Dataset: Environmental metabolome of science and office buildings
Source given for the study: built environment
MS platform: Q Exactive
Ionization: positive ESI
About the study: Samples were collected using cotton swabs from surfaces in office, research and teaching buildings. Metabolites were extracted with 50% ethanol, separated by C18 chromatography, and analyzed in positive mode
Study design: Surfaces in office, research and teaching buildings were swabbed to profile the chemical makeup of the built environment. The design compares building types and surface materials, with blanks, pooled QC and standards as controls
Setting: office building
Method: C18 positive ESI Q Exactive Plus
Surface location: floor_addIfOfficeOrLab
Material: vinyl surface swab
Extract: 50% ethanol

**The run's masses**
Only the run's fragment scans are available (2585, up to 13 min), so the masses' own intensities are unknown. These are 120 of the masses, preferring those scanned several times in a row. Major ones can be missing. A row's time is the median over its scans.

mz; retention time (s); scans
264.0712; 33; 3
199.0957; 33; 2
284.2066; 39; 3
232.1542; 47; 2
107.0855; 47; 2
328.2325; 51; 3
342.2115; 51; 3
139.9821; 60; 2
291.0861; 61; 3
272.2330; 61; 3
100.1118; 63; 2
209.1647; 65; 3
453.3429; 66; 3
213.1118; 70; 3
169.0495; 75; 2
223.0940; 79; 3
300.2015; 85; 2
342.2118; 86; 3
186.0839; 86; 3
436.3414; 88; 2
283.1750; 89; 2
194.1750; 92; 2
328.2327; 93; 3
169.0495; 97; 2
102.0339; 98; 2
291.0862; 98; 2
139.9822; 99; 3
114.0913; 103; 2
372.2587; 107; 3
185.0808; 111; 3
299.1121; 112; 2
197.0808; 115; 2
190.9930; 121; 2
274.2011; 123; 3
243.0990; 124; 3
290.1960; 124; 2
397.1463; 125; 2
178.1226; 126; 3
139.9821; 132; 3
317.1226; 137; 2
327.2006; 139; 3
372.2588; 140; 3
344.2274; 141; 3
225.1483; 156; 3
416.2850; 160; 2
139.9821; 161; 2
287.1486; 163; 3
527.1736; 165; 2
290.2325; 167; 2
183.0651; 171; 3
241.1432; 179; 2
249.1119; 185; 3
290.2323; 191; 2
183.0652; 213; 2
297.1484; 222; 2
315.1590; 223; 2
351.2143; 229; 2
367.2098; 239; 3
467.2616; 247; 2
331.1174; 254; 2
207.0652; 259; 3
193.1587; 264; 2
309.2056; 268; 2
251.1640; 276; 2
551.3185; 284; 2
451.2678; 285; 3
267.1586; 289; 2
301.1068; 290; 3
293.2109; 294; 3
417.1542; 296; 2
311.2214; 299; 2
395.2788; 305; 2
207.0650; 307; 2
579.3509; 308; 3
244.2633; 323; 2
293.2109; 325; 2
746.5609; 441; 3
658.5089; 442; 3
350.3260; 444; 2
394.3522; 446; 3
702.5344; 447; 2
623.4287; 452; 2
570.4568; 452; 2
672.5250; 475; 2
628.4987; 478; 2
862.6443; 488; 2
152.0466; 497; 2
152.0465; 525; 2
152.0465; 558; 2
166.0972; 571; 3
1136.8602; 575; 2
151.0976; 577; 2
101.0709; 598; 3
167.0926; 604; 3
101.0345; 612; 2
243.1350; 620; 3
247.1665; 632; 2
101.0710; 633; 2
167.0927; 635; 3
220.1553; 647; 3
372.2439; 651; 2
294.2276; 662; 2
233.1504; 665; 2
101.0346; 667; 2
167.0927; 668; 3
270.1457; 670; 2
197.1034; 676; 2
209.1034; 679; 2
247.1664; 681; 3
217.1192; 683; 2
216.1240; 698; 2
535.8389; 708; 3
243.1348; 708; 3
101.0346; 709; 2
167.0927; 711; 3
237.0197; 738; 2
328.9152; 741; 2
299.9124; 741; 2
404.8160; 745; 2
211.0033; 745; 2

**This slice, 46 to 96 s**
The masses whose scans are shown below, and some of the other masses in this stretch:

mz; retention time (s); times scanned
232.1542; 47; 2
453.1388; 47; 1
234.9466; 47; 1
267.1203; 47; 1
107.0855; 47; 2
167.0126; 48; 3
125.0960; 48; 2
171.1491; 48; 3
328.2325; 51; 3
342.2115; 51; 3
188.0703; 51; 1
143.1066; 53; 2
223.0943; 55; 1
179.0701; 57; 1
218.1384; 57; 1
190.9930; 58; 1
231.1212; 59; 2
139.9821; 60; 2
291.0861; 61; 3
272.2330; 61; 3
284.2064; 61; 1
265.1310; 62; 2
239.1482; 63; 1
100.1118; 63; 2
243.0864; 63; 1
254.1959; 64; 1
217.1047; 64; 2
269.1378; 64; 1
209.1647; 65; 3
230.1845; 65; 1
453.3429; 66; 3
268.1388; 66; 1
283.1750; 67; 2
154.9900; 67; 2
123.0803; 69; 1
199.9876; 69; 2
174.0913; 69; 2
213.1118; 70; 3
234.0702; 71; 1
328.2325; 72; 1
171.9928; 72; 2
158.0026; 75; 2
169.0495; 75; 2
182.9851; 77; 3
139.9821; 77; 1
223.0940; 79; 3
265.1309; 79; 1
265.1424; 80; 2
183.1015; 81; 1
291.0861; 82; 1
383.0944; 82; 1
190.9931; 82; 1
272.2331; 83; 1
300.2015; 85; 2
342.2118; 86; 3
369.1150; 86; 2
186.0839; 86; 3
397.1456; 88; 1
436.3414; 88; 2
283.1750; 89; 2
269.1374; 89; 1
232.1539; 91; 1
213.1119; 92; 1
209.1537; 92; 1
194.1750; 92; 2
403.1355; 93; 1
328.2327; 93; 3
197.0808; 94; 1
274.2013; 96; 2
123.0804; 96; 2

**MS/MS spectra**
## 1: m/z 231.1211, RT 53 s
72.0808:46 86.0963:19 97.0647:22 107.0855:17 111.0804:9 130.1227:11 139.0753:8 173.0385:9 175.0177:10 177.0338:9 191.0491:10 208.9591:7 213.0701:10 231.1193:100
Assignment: By mass alone: 139.0753 C8H11O2+, 111.0804 C7H11O+, 107.0855 C8H11+, 97.0647 C6H9O+, 86.0963 C5H12N+, 72.0808 C4H10N+. Often a marker: 86.0963 (leucine or isoleucine immonium); isomers are possible.

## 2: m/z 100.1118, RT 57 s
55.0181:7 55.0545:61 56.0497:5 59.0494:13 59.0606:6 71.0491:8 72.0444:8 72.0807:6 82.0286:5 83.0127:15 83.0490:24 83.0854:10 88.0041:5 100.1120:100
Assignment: Composition C6H14N+; not identified further.

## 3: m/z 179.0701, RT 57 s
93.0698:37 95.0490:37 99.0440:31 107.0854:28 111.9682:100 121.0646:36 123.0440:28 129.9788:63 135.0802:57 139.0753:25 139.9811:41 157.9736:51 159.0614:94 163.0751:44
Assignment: Likely formula C10H10O3 ([M+H]+, ion C10H11O3+). Some main peaks are unassigned, so the spectrum may be mixed.

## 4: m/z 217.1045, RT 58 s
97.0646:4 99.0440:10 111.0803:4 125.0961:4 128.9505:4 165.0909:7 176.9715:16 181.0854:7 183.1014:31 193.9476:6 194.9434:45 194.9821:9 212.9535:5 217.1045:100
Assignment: Ion formula probably C8H18NaO5+. This spectrum alone may not be enough to confirm it.

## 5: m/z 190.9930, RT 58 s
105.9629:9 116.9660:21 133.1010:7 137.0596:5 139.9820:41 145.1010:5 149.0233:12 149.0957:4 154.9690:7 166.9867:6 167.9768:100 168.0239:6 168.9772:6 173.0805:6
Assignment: Reads as inorganic or metal-containing ion.

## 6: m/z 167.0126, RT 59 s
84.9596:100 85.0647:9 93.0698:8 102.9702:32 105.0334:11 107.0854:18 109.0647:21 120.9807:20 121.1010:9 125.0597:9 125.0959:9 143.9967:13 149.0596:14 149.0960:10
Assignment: Reads as calcium adduct ion (CaC5H7N2O2+).

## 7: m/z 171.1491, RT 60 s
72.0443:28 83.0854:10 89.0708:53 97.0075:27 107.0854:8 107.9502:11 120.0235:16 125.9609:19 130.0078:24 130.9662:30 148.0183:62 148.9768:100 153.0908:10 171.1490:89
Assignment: Ion formula probably C9H19N2O+. Some main peaks are unassigned, so the spectrum may be mixed.

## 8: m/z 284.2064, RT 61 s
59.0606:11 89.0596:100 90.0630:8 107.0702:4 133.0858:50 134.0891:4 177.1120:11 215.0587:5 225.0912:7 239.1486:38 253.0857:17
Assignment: Tentatively 3,6,9,12,15-Pentaoxaheptadecan-1-ol, CCOCCOCCOCCOCCOCCO (C12H26O6, [M+NH4]+). Class: Organooxygen compounds.
Peak formulas, by exact mass:
  89.0596: C4H9O2+
  107.0702: C4H11O3+ loss of C8H19NO3
  133.0858: C6H13O3+
  239.1486: C10H23O6+ loss of C2H7N
Structure candidates for C12H26O6 [M+NH4]+, most likely first:
  3,6,9,12,15-Pentaoxaheptadecan-1-ol, CCOCCOCCOCCOCCOCCO 0.52
  not listed 0.48

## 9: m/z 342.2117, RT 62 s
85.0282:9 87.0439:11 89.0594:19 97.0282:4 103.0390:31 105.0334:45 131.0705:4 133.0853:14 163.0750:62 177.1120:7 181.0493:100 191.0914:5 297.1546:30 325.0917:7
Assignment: Likely formula C14H28O8 ([M+NH4]+, ion C14H32NO8+).
Peak formulas, by exact mass:
  85.0282: C4H5O2+
  87.0439: C4H7O2+
  89.0594: C4H9O2+
  97.0282: C5H5O2+
  103.0390: C4H7O3+
  105.0334: C7H5O+
  131.0705: C6H11O3+
  133.0853: C6H13O3+
  163.0750: C10H11O2+
  177.1120: C8H17O4+ loss of C6H15NO4
  181.0493: C9H9O4+
  297.1546: C12H25O8+ loss of C2H7N
Structure candidates for C14H28O8 [M+NH4]+, most likely first:
  CCOC(=O)COCCOCCOCCOCCOCCO 0.12
  not listed 0.88

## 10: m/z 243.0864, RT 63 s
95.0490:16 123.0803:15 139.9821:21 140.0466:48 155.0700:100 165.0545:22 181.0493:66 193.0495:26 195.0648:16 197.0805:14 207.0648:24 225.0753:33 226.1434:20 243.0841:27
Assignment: Likely formula C11H14O6 ([M+H]+, ion C11H15O6+). Class: Organooxygen compounds.
Peak formulas, by exact mass:
  95.0490: C6H7O+ loss of C5H8O5
  123.0803: C8H11O+ loss of C3H4O5
  140.0466: C7H8O3+•
  155.0700: C8H11O3+ loss of C3H4O3
  165.0545: C9H9O3+ loss of C2H6O3
  181.0493: C9H9O4+ loss of C2H6O2
  193.0495: C10H9O4+
  195.0648: C10H11O4+ loss of CH4O2
  197.0805: C10H13O4+ loss of CH2O2
  207.0648: C11H11O4+ loss of 2 H2O
  225.0753: C11H13O5+ loss of H2O
  243.0841: C11H15O6+ (precursor)
Structure candidates for C11H14O6 [M+H]+, most likely first:
  2,3-dihydroxy-1-(4-hydroxy-3,5-dimethoxyphenyl)propan-1-one, COc1cc(C(=O)C(O)CO)cc(OC)c1O 0.48
  methyl 2-hydroxy-2-(4-hydroxy-3,5-dimethoxyphenyl)acetate, COC(=O)C(O)c1cc(OC)c(O)c(OC)c1 0.04
  not listed 0.48

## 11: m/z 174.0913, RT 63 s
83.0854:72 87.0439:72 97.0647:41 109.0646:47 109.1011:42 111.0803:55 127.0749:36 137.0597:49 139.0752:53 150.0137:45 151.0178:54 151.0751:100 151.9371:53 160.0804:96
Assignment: Ion formula probably C11H12NO+. This ion alone may not settle the call. Some main peaks are unassigned, so the spectrum may be mixed.

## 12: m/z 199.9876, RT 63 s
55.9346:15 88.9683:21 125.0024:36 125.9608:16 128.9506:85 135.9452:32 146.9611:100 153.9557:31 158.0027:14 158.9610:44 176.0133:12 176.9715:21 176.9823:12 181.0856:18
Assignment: Reads as iron adduct ion (FeC5H8N2O3+).

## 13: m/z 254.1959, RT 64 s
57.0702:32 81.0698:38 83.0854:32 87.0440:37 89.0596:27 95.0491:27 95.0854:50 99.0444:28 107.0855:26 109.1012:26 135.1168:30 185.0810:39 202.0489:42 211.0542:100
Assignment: Likely formula C11H24O5 ([M+NH4]+, ion C11H28NO5+). This scan alone may not settle the call.
Peak formulas, by exact mass:
  57.0702: C4H9+
  81.0698: C6H9+
  83.0854: C6H11+
  87.0440: C4H7O2+
  89.0596: C4H9O2+
  95.0491: C6H7O+
  95.0854: C7H11+
  99.0444: C5H7O2+
  107.0855: C8H11+
  109.1012: C8H13+
  135.1168: C10H15+

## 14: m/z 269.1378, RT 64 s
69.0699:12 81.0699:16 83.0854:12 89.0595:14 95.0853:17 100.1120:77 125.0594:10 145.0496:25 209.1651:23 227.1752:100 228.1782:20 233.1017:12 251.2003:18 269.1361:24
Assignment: Ion formula probably C14H21O5+. This scan alone may not settle the call. Some main peaks are unassigned, so the spectrum may be mixed.

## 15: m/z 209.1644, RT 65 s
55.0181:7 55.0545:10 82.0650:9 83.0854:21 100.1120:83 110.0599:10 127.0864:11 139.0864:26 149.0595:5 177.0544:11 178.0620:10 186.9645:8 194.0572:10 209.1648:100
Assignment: Ion formula probably C12H21N2O+.
Peak formulas, by exact mass:
  55.0181: C3H3O+ loss of C9H18N2
  55.0545: C4H7+ loss of C8H14N2O
  82.0650: C5H8N+ loss of C7H13NO
  83.0854: C6H11+ loss of C6H10N2O
  100.1120: C6H14N+ loss of C6H7NO
  110.0599: C6H8NO+ loss of C6H13N
  127.0864: C6H11N2O+ loss of C6H10
  139.0864: C7H11N2O+ loss of C5H10
  209.1648: C12H21N2O+ (precursor)

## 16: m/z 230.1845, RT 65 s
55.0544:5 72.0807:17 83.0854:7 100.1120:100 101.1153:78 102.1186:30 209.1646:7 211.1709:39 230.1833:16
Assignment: By mass alone: 100.1120 C6H14N+, 83.0854 C6H11+, 72.0807 C4H10N+, 55.0544 C4H7+.

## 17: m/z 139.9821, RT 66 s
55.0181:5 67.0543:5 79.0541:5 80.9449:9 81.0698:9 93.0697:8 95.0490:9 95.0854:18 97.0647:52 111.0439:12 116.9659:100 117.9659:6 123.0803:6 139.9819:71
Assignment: No annotation.

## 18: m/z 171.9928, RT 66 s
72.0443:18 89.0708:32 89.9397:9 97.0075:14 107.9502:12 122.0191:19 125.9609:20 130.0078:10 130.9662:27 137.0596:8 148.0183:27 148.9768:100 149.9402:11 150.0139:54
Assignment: Reads as inorganic or metal-containing ion.

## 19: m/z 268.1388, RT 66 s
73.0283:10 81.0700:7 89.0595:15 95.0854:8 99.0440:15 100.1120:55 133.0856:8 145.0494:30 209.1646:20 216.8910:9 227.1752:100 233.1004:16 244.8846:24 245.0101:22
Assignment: Ion formula probably C10H22NO7+. This spectrum alone may not be enough to confirm it. Some main peaks are unassigned, so the spectrum may be mixed.

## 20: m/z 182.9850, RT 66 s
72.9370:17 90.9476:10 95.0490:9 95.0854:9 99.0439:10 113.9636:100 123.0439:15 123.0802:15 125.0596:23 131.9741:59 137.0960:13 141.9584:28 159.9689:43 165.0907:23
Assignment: Reads as iron adduct ion (FeC5H7N2O2+). This scan alone may not settle the call.

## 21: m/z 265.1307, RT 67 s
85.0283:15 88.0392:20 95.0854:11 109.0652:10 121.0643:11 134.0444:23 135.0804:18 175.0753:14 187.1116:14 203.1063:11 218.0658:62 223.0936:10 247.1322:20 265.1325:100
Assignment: By mass alone: 135.0804 C9H11O+, 121.0643 C8H9O+, 109.0652 C7H9O+, 95.0854 C7H11+, 88.0392 C3H6NO2+, 85.0283 C4H5O2+.

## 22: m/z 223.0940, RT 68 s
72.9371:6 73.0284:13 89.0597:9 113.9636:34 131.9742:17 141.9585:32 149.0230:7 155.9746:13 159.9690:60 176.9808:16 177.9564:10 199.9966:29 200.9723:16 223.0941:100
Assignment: Ion formula probably C10H16NaO4+. This ion alone may not settle the call. Some main peaks are unassigned, so the spectrum may be mixed.

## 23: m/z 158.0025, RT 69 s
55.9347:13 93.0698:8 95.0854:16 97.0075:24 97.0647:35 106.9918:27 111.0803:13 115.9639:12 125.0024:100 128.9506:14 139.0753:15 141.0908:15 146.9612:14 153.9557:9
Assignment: Unassigned.

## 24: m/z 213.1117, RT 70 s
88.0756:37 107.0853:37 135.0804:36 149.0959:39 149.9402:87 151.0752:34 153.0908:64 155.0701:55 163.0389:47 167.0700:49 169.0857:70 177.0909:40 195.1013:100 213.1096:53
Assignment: Neutral losses: H2O to 195.1013, 2 H2O to 177.0909, C2H6O to 167.0700, C2H4O2 to 153.0908. By mass alone: 169.0857 C9H13O3+, 155.0701 C8H11O3+, 153.0908 C9H13O2+, 151.0752 C9H11O2+, 149.0959 C10H13O+, 135.0804 C9H11O+, 107.0853 C8H11+, 88.0756 C4H10NO+.

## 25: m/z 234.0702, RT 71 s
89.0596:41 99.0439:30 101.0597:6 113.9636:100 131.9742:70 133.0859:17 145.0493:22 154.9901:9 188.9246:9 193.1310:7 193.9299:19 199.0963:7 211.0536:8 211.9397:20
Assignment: Unknown.

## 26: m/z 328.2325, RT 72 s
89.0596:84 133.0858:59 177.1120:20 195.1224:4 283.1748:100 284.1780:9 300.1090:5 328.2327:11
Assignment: Tentatively CCOCCOCCOCCOCCOCCOCCO (C14H30O7, [M+NH4]+). Class: Organooxygen compounds.
Peak formulas, by exact mass:
  89.0596: C4H9O2+
  133.0858: C6H13O3+
  177.1120: C8H17O4+
  195.1224: C8H19O5+ loss of C6H15NO2
  283.1748: C12H27O7+ loss of C2H7N
  328.2327: C14H34NO7+ (precursor)
Structure candidates for C14H30O7 [M+NH4]+, most likely first:
  CCOCCOCCOCCOCCOCCOCCO 0.62
  not listed 0.38

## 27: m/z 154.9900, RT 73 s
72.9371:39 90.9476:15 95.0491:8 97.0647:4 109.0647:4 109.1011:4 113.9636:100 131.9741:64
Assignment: Reads as inorganic or metal-containing ion.

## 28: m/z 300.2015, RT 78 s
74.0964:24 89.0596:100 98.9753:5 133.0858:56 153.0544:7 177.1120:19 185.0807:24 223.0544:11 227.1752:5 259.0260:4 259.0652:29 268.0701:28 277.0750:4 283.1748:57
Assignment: Composition C12H30NO7+; not identified further.
Peak formulas, by exact mass:
  89.0596: C4H9O2+
  133.0858: C6H13O3+
  153.0544: C8H9O3+
  283.1748: C12H27O7+ loss of NH3

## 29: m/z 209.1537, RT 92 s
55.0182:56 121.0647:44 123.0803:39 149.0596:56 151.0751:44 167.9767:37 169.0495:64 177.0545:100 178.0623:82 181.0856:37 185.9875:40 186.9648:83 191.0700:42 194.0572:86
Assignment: Likely formula C13H20O2 ([M+H]+, ion C13H21O2+). Some main peaks are unassigned, so the spectrum may be mixed.

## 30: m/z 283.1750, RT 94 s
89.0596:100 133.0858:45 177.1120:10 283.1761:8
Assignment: C12H26O7, seen as [M+H]+. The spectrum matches Hexaethylene glycol, OCCOCCOCCOCCOCCOCCO (MSI level 2). A positional isomer or stereoisomer could give the same spectrum. (Organic oxygen compounds / Organooxygen compounds).
Peak formulas, by exact mass:
  89.0596: C4H9O2+ (piece *CCOCCO)
  133.0858: C6H13O3+ (piece *CCOCCOCCO)
  177.1120: C8H17O4+ (piece *CCOCCOCCOCCO)
  283.1761: C12H27O7+ (precursor)

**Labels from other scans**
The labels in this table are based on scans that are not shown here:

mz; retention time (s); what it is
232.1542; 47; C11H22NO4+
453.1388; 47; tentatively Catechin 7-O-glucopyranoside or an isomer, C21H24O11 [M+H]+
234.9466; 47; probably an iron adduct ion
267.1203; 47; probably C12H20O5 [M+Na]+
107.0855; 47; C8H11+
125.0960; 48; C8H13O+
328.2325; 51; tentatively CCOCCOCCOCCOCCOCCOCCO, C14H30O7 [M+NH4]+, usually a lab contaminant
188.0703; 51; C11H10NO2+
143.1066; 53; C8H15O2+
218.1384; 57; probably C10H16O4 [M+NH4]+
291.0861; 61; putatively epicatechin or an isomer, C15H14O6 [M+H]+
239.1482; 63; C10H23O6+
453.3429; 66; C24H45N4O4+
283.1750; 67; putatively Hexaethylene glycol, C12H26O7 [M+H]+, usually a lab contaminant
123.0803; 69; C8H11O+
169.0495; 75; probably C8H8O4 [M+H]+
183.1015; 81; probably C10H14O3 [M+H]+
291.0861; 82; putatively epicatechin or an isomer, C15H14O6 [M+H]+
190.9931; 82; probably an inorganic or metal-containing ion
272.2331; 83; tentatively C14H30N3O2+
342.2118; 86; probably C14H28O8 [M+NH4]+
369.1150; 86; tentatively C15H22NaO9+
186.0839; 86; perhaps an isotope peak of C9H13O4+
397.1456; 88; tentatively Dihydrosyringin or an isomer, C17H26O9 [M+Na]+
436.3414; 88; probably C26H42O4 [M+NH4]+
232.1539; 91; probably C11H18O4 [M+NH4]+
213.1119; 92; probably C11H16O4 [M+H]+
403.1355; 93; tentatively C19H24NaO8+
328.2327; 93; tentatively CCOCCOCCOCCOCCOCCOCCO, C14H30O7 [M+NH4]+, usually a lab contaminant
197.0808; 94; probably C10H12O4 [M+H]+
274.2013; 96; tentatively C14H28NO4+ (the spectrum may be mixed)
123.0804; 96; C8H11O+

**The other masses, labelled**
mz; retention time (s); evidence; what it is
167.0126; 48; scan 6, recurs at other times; probably a calcium adduct ion (perhaps background, or a peak's tail)
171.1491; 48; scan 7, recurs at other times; tentatively C9H19N2O+ (the spectrum may be mixed) (perhaps background, or a peak's tail)
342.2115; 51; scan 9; probably C14H28O8 [M+NH4]+
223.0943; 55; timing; probably [M+Na]+ of the molecule that gives 218.1384 (C10H16O4)
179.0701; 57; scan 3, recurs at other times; probably C10H10O3 [M+H]+ (the spectrum may be mixed) (perhaps background, or a peak's tail)
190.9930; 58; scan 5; probably an inorganic or metal-containing ion
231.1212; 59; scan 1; unassigned
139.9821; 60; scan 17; unassigned
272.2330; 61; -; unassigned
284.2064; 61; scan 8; tentatively 3,6,9,12,15-Pentaoxaheptadecan-1-ol, C12H26O6 [M+NH4]+, usually a lab contaminant
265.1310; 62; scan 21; unassigned
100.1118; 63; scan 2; probably C6H14N+
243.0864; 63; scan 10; probably C11H14O6 [M+H]+
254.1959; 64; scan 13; probably C11H24O5 [M+NH4]+
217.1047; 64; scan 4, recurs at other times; tentatively C8H18NaO5+ (perhaps background, or a peak's tail)
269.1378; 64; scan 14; tentatively C14H21O5+ (the spectrum may be mixed)
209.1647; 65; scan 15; tentatively C12H21N2O+
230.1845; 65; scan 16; unassigned
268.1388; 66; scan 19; tentatively C10H22NO7+ (the spectrum may be mixed)
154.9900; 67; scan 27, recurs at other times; probably an inorganic or metal-containing ion (perhaps background, or a peak's tail)
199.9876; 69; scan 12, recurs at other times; probably an iron adduct ion (perhaps background, or a peak's tail)
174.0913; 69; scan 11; tentatively C11H12NO+ (the spectrum may be mixed)
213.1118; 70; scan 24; unassigned
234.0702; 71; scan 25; unassigned
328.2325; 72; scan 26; tentatively CCOCCOCCOCCOCCOCCOCCO, C14H30O7 [M+NH4]+, usually a lab contaminant
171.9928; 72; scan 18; probably an inorganic or metal-containing ion
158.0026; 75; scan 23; unassigned
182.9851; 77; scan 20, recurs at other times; probably an iron adduct ion (perhaps background, or a peak's tail)
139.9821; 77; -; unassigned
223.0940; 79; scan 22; tentatively C10H16NaO4+ (the spectrum may be mixed)
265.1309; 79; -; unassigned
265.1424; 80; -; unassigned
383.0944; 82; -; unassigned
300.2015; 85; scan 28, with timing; probably [M+NH4]+ of the molecule that gives 283.1750 (putatively Hexaethylene glycol), usually a lab contaminant
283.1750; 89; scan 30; putatively Hexaethylene glycol, C12H26O7 [M+H]+, usually a lab contaminant
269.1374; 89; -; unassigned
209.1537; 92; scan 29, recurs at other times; probably C13H20O2 [M+H]+ (the spectrum may be mixed) (perhaps background, or a peak's tail)
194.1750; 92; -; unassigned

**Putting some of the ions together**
- At 57 s, 2 masses probably come from one molecule, C10H16O4: 218.1384 [M+NH4]+ and 223.0943 [M+Na]+.
- At 89 s, 2 masses probably come from one molecule, putatively Hexaethylene glycol (C12H26O7), usually a lab contaminant: 283.1750 [M+H]+ and 300.2015 [M+NH4]+.